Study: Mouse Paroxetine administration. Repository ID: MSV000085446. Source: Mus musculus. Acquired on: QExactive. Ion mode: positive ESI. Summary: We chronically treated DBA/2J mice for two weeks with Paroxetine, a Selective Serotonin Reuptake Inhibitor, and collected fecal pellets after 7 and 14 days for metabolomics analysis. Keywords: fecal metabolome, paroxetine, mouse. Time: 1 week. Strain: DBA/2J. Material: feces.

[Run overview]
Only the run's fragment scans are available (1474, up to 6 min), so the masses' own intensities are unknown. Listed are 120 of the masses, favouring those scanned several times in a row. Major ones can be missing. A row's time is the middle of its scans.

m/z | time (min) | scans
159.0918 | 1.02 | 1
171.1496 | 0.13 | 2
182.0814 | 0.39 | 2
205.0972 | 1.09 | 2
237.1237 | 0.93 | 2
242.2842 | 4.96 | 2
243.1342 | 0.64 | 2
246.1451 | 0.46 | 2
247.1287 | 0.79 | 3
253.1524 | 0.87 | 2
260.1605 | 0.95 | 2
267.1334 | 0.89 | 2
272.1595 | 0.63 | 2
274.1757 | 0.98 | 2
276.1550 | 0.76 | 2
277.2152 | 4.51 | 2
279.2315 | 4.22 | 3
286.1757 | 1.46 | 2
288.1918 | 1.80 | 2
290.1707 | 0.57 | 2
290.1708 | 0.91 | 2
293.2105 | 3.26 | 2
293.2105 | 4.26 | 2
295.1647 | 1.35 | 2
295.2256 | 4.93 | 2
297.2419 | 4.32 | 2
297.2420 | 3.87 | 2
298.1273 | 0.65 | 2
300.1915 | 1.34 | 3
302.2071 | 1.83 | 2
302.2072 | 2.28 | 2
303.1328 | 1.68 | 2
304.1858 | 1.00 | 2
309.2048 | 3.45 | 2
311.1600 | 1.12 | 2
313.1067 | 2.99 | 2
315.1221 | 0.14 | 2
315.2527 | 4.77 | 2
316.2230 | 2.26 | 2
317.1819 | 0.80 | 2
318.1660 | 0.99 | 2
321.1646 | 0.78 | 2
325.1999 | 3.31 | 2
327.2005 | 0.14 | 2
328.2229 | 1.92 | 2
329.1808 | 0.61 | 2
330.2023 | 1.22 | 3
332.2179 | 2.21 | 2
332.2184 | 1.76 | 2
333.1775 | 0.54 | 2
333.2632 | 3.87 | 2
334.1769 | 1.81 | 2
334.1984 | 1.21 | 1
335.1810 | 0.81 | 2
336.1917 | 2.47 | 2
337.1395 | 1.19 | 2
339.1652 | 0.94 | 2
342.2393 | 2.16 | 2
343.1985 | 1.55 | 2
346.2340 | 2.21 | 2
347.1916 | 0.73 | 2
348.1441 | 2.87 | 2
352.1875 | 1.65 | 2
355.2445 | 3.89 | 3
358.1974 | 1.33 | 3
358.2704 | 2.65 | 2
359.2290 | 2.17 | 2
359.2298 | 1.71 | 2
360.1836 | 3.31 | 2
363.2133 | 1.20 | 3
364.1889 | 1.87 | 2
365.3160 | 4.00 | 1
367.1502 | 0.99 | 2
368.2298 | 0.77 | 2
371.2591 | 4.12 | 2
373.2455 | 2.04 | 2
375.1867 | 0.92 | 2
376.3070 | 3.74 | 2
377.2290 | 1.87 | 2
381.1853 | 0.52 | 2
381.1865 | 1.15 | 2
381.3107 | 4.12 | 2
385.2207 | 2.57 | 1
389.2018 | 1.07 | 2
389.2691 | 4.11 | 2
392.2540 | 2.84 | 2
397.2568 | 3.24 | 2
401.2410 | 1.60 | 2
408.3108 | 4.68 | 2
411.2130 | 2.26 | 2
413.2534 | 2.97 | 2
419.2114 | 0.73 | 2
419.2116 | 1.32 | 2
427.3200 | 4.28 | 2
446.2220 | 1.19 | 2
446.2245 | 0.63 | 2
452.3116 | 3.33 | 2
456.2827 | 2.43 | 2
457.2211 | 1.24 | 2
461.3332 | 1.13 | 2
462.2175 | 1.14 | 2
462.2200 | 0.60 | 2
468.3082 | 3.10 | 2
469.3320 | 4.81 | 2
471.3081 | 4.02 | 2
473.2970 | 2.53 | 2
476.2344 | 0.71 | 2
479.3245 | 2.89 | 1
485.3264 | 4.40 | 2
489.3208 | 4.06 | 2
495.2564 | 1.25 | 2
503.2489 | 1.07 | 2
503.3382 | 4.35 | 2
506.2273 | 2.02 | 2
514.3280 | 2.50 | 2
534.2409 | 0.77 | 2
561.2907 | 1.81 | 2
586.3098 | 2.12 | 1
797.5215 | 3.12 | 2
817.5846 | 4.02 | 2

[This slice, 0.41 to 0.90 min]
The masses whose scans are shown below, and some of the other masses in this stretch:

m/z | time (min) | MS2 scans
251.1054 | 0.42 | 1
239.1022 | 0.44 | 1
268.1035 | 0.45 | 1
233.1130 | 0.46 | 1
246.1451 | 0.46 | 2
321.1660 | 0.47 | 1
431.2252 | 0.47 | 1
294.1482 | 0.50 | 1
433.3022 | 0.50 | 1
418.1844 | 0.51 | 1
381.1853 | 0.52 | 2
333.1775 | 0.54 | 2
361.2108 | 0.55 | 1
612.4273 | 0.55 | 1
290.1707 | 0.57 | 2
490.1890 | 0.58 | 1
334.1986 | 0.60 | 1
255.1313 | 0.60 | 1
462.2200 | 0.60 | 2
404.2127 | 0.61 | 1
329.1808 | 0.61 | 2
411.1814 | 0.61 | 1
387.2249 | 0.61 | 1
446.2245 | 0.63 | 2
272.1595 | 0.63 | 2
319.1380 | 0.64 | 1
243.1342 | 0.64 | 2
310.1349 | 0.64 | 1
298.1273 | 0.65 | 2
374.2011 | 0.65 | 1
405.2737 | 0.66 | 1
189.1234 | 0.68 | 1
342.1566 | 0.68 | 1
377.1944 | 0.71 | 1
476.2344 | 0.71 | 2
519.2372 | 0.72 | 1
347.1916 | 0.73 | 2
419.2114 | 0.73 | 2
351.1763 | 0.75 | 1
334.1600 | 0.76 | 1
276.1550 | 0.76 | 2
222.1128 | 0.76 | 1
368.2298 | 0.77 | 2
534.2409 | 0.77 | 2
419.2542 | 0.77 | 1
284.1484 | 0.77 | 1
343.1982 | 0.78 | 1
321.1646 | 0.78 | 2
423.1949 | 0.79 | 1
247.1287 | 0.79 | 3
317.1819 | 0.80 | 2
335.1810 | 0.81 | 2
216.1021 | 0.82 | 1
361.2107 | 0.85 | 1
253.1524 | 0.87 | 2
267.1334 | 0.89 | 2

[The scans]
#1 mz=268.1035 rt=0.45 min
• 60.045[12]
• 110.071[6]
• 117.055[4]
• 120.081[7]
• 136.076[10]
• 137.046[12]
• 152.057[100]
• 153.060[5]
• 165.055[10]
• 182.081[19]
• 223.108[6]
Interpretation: Ion C10H14N5O4+, likely [M+H]+ of C10H13N5O4; structure open. Class: Purine nucleosides.
Assigned peaks:
  60.045 C2H6NO+
  110.071 C5H8N3+
  117.055 C5H9O3+
  136.076 C8H10NO+
  137.046 C5H5N4O+
  152.057 C5H6N5O+
Chance of each structure for C10H13N5O4 [M+H]+:
  21% 2'-Deoxyguanosine, N=c1nc(O)c2ncn(C3CC(O)C(CO)O3)c2[nH]1
  6% Nc1nc2nn(C3CC(O)C(CO)O3)cc2c(=O)[nH]1
  5% O=c1[nH]c(NC2CC(O)C(CO)O2)nc2nc[nH]c12
  68% something else

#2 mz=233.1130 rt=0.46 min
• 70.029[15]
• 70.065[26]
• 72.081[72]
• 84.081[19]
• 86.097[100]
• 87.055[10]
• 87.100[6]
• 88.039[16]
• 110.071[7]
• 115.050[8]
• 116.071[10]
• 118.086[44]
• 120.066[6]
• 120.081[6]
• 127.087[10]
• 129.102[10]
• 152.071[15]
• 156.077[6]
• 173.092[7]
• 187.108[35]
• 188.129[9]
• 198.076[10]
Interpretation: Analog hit: aspartylleucine | CC(C)CC(NC(=O)C(N)CC(=O)O)C(=O)O | [M+H]+ | delta -14.0157 | -CH2. (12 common, 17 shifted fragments) Formula C9H16N2O5, [M+H]+. The scaffold is a hypothesis.
Assigned peaks:
  70.029 C3H4NO+
  70.065 C4H8N+
  72.081 C4H10N+
  84.081 C5H10N+
  86.097 C5H12N+
  87.055 C3H7N2O+
  88.039 C3H6NO2+
  115.050 C4H7N2O2+
  116.071 C5H10NO2+
  118.086 C5H12NO2+
  127.087 C6H11N2O+
  129.102 C6H13N2O+
  152.071 C8H10NO2+
  173.092 C7H13N2O3+
  187.108 C8H15N2O3+
  198.076 C9H12NO4+

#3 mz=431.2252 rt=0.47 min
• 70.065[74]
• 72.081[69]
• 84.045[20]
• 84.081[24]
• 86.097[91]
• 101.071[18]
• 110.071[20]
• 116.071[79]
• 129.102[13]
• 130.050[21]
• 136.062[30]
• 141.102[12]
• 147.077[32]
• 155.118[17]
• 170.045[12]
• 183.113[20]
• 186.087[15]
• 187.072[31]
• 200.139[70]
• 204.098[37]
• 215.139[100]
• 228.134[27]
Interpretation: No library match. Formula: undetermined. Small ions: 147.077 C5H11N2O3+, 130.050 C5H8NO3+, 116.071 C5H10NO2+, 101.071 C4H9N2O+, 86.097 C5H12N+, 84.081 C5H10N+, 84.045 C4H6NO+, 72.081 C4H10N+, 70.065 C4H8N+.

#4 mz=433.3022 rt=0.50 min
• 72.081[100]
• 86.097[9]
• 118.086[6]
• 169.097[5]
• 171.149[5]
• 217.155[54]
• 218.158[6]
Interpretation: Ion formula C20H41N4O6+; adduct and structure open. Class: Carboxylic acids and derivatives.
Assigned peaks:
  72.081 C4H10N+
  86.097 C5H12N+
  118.086 C5H12NO2+
  169.097 C8H13N2O2+
  171.149 C9H19N2O+
  217.155 C10H21N2O3+

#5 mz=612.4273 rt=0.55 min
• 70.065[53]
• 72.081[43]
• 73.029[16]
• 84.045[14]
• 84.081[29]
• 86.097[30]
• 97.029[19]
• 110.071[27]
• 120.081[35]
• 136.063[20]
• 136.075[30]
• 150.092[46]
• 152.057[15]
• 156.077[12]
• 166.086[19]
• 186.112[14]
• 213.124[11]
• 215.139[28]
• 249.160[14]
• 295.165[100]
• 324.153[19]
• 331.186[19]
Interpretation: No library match. Formula: undetermined. Small ions: 150.092 C9H12NO+, 86.097 C5H12N+, 84.081 C5H10N+, 84.045 C4H6NO+, 73.029 C3H5O2+, 72.081 C4H10N+, 70.065 C4H8N+.

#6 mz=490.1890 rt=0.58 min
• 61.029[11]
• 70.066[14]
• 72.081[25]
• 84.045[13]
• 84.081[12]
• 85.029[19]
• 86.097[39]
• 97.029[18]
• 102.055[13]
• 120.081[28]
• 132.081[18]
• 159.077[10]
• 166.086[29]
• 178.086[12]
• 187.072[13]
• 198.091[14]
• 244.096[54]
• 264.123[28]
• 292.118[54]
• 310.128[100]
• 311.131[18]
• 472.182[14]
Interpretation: Ion C21H32NO12+, likely [M+H]+ of C21H31NO12; structure open.
Assigned peaks:
  61.029 C2H5O2+
  70.066 C4H8N+
  72.081 C4H10N+
  84.045 C4H6NO+
  84.081 C5H10N+
  85.029 C4H5O2+
  86.097 C5H12N+
  97.029 C5H5O2+
  102.055 C4H8NO2+
  132.081 C9H10N+
  166.086 C9H12NO2+
  178.086 C10H12NO2+
  198.091 C13H12NO+
  244.096 C14H14NO3+
  264.123 C14H18NO4+
  292.118 C15H18NO5+
  310.128 C15H20NO6+
  472.182 C21H30NO11+
Chance of each structure for C21H31NO12 [M+H]+:
  19% O=C(O)C(Cc1ccccc1)NCC1(O)OCC(O)C(OC2OC(CO)C(O)C(O)C2O)C1O
  5% O=C(O)C(Cc1ccccc1)NCC1(O)OC(CO)C(OC2OC(CO)C(O)C(O)C2O)C1O (in silico)
  76% something else

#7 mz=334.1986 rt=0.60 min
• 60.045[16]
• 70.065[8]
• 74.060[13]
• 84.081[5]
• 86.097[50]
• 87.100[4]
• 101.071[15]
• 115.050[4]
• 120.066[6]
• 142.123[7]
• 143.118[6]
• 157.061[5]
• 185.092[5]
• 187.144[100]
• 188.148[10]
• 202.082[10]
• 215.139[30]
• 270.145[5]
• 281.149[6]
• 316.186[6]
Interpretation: [M+H]+ of C14H27N3O6; a weak lead is Leu-Thr-Thr, CC(C)CC(N)C(=O)NC(C(=O)NC(C(=O)O)C(C)O)C(C)O or something close to it.
Assigned peaks:
  60.045 C2H6NO+
  70.065 C4H8N+
  74.060 C3H8NO+
  84.081 C5H10N+
  86.097 C5H12N+
  101.071 C4H9N2O+
  115.050 C4H7N2O2+
  142.123 C8H16NO+
  143.118 C7H15N2O+
  157.061 C6H9N2O3+
  185.092 C8H13N2O3+
  187.144 C9H19N2O2+
  202.082 C7H12N3O4+
  215.139 C10H19N2O3+
  270.145 C12H20N3O4+
  281.149 C14H21N2O4+
  316.186 C14H26N3O5+
Chance of each structure for C14H27N3O6 [M+H]+:
  28% Leu-Thr-Thr, CC(C)CC(N)C(=O)NC(C(=O)NC(C(=O)O)C(C)O)C(C)O
  8% Ile-Thr-Thr, CCC(C)C(N)C(=O)NC(C(=O)NC(C(=O)O)C(C)O)C(C)O
  64% something else

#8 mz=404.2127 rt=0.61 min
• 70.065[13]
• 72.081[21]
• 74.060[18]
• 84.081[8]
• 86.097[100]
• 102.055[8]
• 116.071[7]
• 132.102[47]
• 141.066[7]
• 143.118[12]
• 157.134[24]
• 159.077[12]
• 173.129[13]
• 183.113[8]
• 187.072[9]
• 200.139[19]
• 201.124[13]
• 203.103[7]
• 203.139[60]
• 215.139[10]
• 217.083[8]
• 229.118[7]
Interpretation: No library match. Formula: undetermined. Small ions: 159.077 C6H11N2O3+, 141.066 C6H9N2O2+, 116.071 C5H10NO2+, 102.055 C4H8NO2+, 86.097 C5H12N+, 84.081 C5H10N+, 74.060 C3H8NO+, 72.081 C4H10N+, 70.065 C4H8N+.

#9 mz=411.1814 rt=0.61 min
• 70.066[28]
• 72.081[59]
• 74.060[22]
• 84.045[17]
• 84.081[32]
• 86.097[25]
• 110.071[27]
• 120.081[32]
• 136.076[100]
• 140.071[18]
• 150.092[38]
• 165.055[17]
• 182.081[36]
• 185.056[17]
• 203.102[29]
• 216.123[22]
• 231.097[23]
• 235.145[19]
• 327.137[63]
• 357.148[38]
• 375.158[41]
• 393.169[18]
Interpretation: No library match. Formula: undetermined. Small ions: 86.097 C5H12N+, 84.081 C5H10N+, 84.045 C4H6NO+, 74.060 C3H8NO+, 72.081 C4H10N+, 70.066 C4H8N+.

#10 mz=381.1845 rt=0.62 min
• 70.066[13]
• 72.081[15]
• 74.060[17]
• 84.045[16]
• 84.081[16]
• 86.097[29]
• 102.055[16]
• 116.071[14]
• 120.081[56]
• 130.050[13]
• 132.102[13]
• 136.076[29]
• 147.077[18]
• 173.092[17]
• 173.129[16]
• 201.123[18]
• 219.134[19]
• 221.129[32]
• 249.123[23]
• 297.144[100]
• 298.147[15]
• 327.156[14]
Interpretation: Ion C15H29N2O9+, likely [M+H]+ of C15H28N2O9; structure open. This scan alone may not settle the call.
Assigned peaks:
  70.066 C4H8N+
  72.081 C4H10N+
  74.060 C3H8NO+
  84.045 C4H6NO+
  84.081 C5H10N+
  86.097 C5H12N+
  102.055 C4H8NO2+
  116.071 C5H10NO2+
  130.050 C5H8NO3+
  132.102 C6H14NO2+
  136.076 C8H10NO+
  147.077 C5H11N2O3+
  173.092 C7H13N2O3+
  173.129 C8H17N2O2+
  201.123 C9H17N2O3+
  219.134 C9H19N2O4+
  221.129 C12H17N2O2+
  249.123 C13H17N2O3+
  297.144 C14H21N2O5+
  327.156 C15H23N2O6+

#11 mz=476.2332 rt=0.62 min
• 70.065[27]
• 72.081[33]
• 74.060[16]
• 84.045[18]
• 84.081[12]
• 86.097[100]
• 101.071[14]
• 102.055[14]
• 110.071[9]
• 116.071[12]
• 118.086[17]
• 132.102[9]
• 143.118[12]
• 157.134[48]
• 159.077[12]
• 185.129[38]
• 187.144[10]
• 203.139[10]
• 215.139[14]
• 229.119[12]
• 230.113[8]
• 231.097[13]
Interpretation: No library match. Formula: undetermined. Small ions: 118.086 C5H12NO2+, 116.071 C5H10NO2+, 102.055 C4H8NO2+, 101.071 C4H9N2O+, 86.097 C5H12N+, 84.081 C5H10N+, 84.045 C4H6NO+, 74.060 C3H8NO+, 72.081 C4H10N+, 70.065 C4H8N+.

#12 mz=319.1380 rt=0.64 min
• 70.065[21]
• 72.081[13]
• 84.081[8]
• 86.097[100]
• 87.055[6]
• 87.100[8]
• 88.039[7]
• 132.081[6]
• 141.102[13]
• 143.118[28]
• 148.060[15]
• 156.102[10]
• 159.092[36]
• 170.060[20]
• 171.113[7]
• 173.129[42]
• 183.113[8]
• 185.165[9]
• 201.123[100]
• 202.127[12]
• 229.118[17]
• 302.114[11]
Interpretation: Ion formula probably C15H19N4O4+. The call may need more than this one scan.
Assigned peaks:
  70.065 C4H8N+
  72.081 C4H10N+
  84.081 C5H10N+
  86.097 C5H12N+
  87.055 C3H7N2O+
  88.039 C3H6NO2+
  132.081 C9H10N+
  141.102 C7H13N2O+
  143.118 C7H15N2O+
  148.060 C5H10NO4+
  156.102 C8H14NO2+
  159.092 C10H11N2+
  170.060 C11H8NO+
  171.113 C8H15N2O2+
  183.113 C9H15N2O2+
  302.114 C15H16N3O4+

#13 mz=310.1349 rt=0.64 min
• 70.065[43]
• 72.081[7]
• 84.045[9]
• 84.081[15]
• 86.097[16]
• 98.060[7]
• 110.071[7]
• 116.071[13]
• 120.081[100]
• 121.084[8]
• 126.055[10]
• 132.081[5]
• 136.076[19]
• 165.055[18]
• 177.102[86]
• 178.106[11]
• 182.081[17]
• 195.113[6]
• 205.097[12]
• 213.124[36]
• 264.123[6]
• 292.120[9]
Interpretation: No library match. Formula: undetermined. Small ions: 86.097 C5H12N+, 84.081 C5H10N+, 84.045 C4H6NO+, 72.081 C4H10N+, 70.065 C4H8N+.

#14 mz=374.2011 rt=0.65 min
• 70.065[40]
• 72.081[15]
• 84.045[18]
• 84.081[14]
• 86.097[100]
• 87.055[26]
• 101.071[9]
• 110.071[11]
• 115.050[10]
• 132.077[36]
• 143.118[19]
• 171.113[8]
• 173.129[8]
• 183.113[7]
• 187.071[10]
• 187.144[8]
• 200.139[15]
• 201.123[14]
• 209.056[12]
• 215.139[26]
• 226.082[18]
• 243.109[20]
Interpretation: Ion formula probably C15H28N5O6+. This scan alone may not settle the call.
Assigned peaks:
  70.065 C4H8N+
  72.081 C4H10N+
  84.045 C4H6NO+
  84.081 C5H10N+
  86.097 C5H12N+
  87.055 C3H7N2O+
  101.071 C4H9N2O+
  110.071 C5H8N3+
  115.050 C4H7N2O2+
  132.077 C4H10N3O2+
  143.118 C7H15N2O+
  171.113 C8H15N2O2+
  173.129 C8H17N2O2+
  183.113 C9H15N2O2+
  187.071 C7H11N2O4+
  187.144 C9H19N2O2+
  200.139 C9H18N3O2+
  201.123 C9H17N2O3+
  215.139 C10H19N2O3+
  226.082 C9H12N3O4+
  243.109 C9H15N4O4+
Chance of each structure for C15H27N5O6 [M+H]+:
  6% Asn-Gln-Ile, CCC(C)C(NC(=O)C(CCC(N)=O)NC(=O)C(N)CC(N)=O)C(=O)O
  4% Asn-Gln-Leu, CC(C)CC(NC(=O)C(CCC(N)=O)NC(=O)C(N)CC(N)=O)C(=O)O
  90% something else

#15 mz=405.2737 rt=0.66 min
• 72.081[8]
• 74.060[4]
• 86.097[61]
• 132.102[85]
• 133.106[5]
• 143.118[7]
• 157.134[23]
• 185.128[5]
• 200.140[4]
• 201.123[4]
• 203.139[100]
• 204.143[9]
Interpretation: Ion formula C18H37N4O6+; adduct and structure open.
Assigned peaks:
  72.081 C4H10N+
  74.060 C3H8NO+
  86.097 C5H12N+
  132.102 C6H14NO2+
  143.118 C7H15N2O+
  157.134 C8H17N2O+
  185.128 C9H17N2O2+
  200.140 C9H18N3O2+
  201.123 C9H17N2O3+
  203.139 C9H19N2O3+

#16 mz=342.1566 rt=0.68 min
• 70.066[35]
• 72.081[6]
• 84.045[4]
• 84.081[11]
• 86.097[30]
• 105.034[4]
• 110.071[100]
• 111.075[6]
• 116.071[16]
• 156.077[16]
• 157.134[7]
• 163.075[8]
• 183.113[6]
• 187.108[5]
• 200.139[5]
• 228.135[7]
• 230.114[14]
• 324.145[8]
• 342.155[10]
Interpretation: Ion formula C17H20N5O3+; adduct and structure open. Class: Carboxylic acids and derivatives.
Assigned peaks:
  70.066 C4H8N+
  72.081 C4H10N+
  84.045 C4H6NO+
  84.081 C5H10N+
  86.097 C5H12N+
  105.034 C7H5O+
  110.071 C5H8N3+
  116.071 C5H10NO2+
  156.077 C6H10N3O2+
  163.075 C10H11O2+
  183.113 C9H15N2O2+
  187.108 C8H15N2O3+
  324.145 C17H18N5O2+
  342.155 C17H20N5O3+ precursor

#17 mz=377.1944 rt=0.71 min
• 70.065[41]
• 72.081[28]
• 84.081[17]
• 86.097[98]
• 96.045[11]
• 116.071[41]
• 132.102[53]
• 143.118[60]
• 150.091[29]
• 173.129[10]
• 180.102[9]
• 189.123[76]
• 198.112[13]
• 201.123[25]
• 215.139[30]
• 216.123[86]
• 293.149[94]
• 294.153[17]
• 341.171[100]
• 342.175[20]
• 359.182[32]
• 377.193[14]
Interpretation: Ion C16H29N2O8+, likely [M+H]+ of C16H28N2O8; structure open. Class: Carboxylic acids and derivatives.
Assigned peaks:
  70.065 C4H8N+
  72.081 C4H10N+
  84.081 C5H10N+
  86.097 C5H12N+
  96.045 C5H6NO+
  116.071 C5H10NO2+
  132.102 C6H14NO2+
  143.118 C7H15N2O+
  150.091 C9H12NO+
  173.129 C8H17N2O2+
  180.102 C10H14NO2+
  189.123 C8H17N2O3+
  198.112 C10H16NO3+
  201.123 C9H17N2O3+
  215.139 C10H19N2O3+
  216.123 C10H18NO4+
  293.149 C15H21N2O4+
  341.171 C16H25N2O6+
  359.182 C16H27N2O7+
  377.193 C16H29N2O8+ precursor

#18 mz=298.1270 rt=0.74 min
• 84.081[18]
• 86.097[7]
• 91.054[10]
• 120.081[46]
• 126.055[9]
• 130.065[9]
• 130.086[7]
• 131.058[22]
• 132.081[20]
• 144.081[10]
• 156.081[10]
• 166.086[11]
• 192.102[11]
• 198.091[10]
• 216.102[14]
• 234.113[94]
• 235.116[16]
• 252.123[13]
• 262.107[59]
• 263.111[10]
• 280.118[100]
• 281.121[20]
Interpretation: Ion C14H20NO6+, likely [M+H]+ of C14H19NO6; structure open. Class: Carboxylic acids and derivatives.
Assigned peaks:
  84.081 C5H10N+
  86.097 C5H12N+
  91.054 C7H7+
  126.055 C6H8NO2+
  130.065 C9H8N+
  130.086 C6H12NO2+
  132.081 C9H10N+
  144.081 C10H10N+
  156.081 C11H10N+
  166.086 C9H12NO2+
  192.102 C11H14NO2+
  198.091 C13H12NO+
  216.102 C13H14NO2+
  234.113 C13H16NO3+
  252.123 C13H18NO4+
  262.107 C14H16NO4+
  280.118 C14H18NO5+
Chance of each structure for C14H19NO6 [M+H]+:
  24% O=C(O)C(Cc1ccccc1)NCC1(O)OCC(O)C1O
  19% O=C(O)C(Cc1ccccc1)NCC(=O)C(O)C(O)CO
  57% something else

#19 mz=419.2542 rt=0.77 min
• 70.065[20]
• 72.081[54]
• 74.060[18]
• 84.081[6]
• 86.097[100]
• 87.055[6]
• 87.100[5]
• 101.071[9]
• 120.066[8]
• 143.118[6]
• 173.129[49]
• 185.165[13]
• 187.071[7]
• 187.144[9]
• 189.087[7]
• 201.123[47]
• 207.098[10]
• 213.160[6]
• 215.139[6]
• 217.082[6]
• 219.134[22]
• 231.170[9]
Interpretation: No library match. Formula candidates: C23H35N2O5+ 0.26. Small ions: 101.071 C4H9N2O+, 87.055 C3H7N2O+, 86.097 C5H12N+, 84.081 C5H10N+, 74.060 C3H8NO+, 72.081 C4H10N+, 70.065 C4H8N+.

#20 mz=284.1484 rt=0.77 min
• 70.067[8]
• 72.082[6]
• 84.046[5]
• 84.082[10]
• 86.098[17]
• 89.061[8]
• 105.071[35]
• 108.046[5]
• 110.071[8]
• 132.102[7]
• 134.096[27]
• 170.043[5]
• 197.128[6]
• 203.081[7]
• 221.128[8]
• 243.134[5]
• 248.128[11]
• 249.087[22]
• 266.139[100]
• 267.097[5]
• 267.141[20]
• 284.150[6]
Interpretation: Ion C14H22NO5+, likely [M+H]+ of C14H21NO5; structure open. This scan alone may not settle the call.
Assigned peaks:
  132.102 C6H14NO2+
  134.096 C9H12N+
  248.128 C14H18NO3+
  266.139 C14H20NO4+
  284.150 C14H22NO5+ precursor
Chance of each structure for C14H21NO5 [M+H]+:
  12% 3,4,5,6-tetrahydroxy-2-(2-phenylethylamino)hexanal, O=CC(NCCc1ccccc1)C(O)C(O)C(O)CO
  4% OCC1OC(O)(CNCCc2ccccc2)C(O)C1O (in silico)
  4% OC1COC(O)(CNCCc2ccccc2)C(O)C1O (in silico)
  3% OCC1(O)OC(CNCCc2ccccc2)C(O)C1O
  77% something else

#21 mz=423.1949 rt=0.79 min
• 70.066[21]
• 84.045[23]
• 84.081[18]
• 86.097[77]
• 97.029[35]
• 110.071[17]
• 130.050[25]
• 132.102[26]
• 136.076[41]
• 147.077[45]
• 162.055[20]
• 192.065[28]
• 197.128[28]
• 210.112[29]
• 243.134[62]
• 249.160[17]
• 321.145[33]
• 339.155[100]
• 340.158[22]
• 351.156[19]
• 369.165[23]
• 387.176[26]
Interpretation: Ion C17H31N2O10+, likely [M+H]+ of C17H30N2O10; structure open. Class: Carboxylic acids and derivatives.
Assigned peaks:
  70.066 C4H8N+
  84.045 C4H6NO+
  84.081 C5H10N+
  86.097 C5H12N+
  97.029 C5H5O2+
  130.050 C5H8NO3+
  132.102 C6H14NO2+
  136.076 C8H10NO+
  147.077 C5H11N2O3+
  162.055 C9H8NO2+
  192.065 C10H10NO3+
  197.128 C10H17N2O2+
  210.112 C11H16NO3+
  243.134 C11H19N2O4+
  249.160 C14H21N2O2+
  321.145 C16H21N2O5+
  339.155 C16H23N2O6+
  351.156 C17H23N2O6+
  369.165 C17H25N2O7+
  387.176 C17H27N2O8+
Chance of each structure for C17H30N2O10 [M+H]+:
  6% CC(C)CC(NC(=O)C(CCC(=O)O)NCC(=O)C(O)C(O)C(O)CO)C(=O)O (in silico)
  5% N-Fructosyl isoleucylglutamate, CCC(C)C(NCC1(O)OCC(O)C(O)C1O)C(=O)NC(CCC(=O)O)C(=O)O
  89% something else

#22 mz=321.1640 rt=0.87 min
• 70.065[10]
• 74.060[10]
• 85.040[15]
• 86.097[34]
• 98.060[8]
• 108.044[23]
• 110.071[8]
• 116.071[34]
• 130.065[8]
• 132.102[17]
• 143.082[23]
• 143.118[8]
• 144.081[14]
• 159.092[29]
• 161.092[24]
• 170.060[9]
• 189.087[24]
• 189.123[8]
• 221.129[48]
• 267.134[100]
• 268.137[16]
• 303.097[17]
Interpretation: Ion C13H25N2O7+, likely [M+H]+ of C13H24N2O7; structure open.
Assigned peaks:
  70.065 C4H8N+
  74.060 C3H8NO+
  85.040 C3H5N2O+
  86.097 C5H12N+
  98.060 C5H8NO+
  108.044 C6H6NO+
  116.071 C5H10NO2+
  130.065 C9H8N+
  132.102 C6H14NO2+
  143.082 C6H11N2O2+
  143.118 C7H15N2O+
  144.081 C10H10N+
  159.092 C10H11N2+
  161.092 C6H13N2O3+
  170.060 C11H8NO+
  189.087 C7H13N2O4+
  189.123 C8H17N2O3+
  221.129 C12H17N2O2+
  267.134 C13H19N2O4+

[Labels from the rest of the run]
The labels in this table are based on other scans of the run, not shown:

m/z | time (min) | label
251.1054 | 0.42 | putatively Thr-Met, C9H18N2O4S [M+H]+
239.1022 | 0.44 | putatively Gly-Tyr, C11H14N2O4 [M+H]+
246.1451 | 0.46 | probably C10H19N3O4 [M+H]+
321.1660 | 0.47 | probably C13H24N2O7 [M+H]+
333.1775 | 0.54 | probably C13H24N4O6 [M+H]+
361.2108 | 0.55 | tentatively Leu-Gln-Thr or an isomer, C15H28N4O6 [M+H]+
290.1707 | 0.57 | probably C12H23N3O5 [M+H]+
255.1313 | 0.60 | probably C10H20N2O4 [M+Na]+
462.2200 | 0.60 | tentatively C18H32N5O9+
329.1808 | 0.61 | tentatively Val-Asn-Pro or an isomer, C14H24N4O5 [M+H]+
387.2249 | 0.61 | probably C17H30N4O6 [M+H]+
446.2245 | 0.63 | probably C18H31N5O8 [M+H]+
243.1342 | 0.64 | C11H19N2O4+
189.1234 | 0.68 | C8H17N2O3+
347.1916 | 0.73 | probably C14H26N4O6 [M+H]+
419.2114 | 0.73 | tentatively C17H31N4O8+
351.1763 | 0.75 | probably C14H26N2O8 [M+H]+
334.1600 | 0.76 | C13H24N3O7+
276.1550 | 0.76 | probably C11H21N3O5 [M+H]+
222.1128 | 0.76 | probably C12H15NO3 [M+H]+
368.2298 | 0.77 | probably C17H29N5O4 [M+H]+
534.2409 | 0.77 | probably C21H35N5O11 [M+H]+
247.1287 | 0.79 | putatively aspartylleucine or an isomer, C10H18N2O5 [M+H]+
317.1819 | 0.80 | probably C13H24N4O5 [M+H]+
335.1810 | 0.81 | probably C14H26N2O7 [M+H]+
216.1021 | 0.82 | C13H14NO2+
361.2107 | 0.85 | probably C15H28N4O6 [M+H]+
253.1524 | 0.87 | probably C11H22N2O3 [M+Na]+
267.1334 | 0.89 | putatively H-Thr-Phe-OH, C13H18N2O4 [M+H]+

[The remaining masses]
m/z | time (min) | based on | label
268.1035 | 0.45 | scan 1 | probably C10H13N5O4 [M+H]+
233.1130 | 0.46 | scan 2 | probably C9H16N2O5 [M+H]+
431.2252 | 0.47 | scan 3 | unassigned
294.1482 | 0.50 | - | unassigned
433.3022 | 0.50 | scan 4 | C20H41N4O6+
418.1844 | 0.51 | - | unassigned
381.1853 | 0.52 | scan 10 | probably C15H28N2O9 [M+H]+
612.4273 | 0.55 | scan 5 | unassigned
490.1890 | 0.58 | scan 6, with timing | probably C21H31NO12 [M+H]+, though it may just be [M+2Na-H]+ of the molecule that gives 446.2245 (C18H31N5O8)
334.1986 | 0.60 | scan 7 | tentatively Leu-Thr-Thr or an isomer, C14H27N3O6 [M+H]+
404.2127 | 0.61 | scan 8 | unassigned
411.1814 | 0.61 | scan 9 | unassigned
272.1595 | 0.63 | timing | probably [M+H-H2O]+ of the molecule that gives 290.1707 (C12H23N3O5)
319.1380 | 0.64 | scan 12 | tentatively C15H19N4O4+
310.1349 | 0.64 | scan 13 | unassigned
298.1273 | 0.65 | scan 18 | probably C14H19NO6 [M+H]+
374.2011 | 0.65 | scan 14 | tentatively C15H28N5O6+
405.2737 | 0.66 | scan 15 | C18H37N4O6+
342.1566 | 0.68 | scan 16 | C17H20N5O3+
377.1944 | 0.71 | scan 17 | probably C16H28N2O8 [M+H]+
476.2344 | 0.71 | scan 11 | unassigned
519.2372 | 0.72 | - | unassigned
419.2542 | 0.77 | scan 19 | unassigned
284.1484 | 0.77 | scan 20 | probably C14H21NO5 [M+H]+
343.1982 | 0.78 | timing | probably [M+H-H2O]+ of the molecule that gives 361.2107 (C15H28N4O6)
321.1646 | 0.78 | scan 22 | probably C13H24N2O7 [M+H]+
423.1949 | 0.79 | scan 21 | probably C17H30N2O10 [M+H]+

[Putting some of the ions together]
- At 0.57 min, 2 masses probably come from one molecule, C12H23N3O5: 290.1707 [M+H]+ and 272.1595 [M+H-H2O]+.
- At 0.85 min, 2 masses probably come from one molecule, C15H28N4O6: 361.2107 [M+H]+ and 343.1982 [M+H-H2O]+.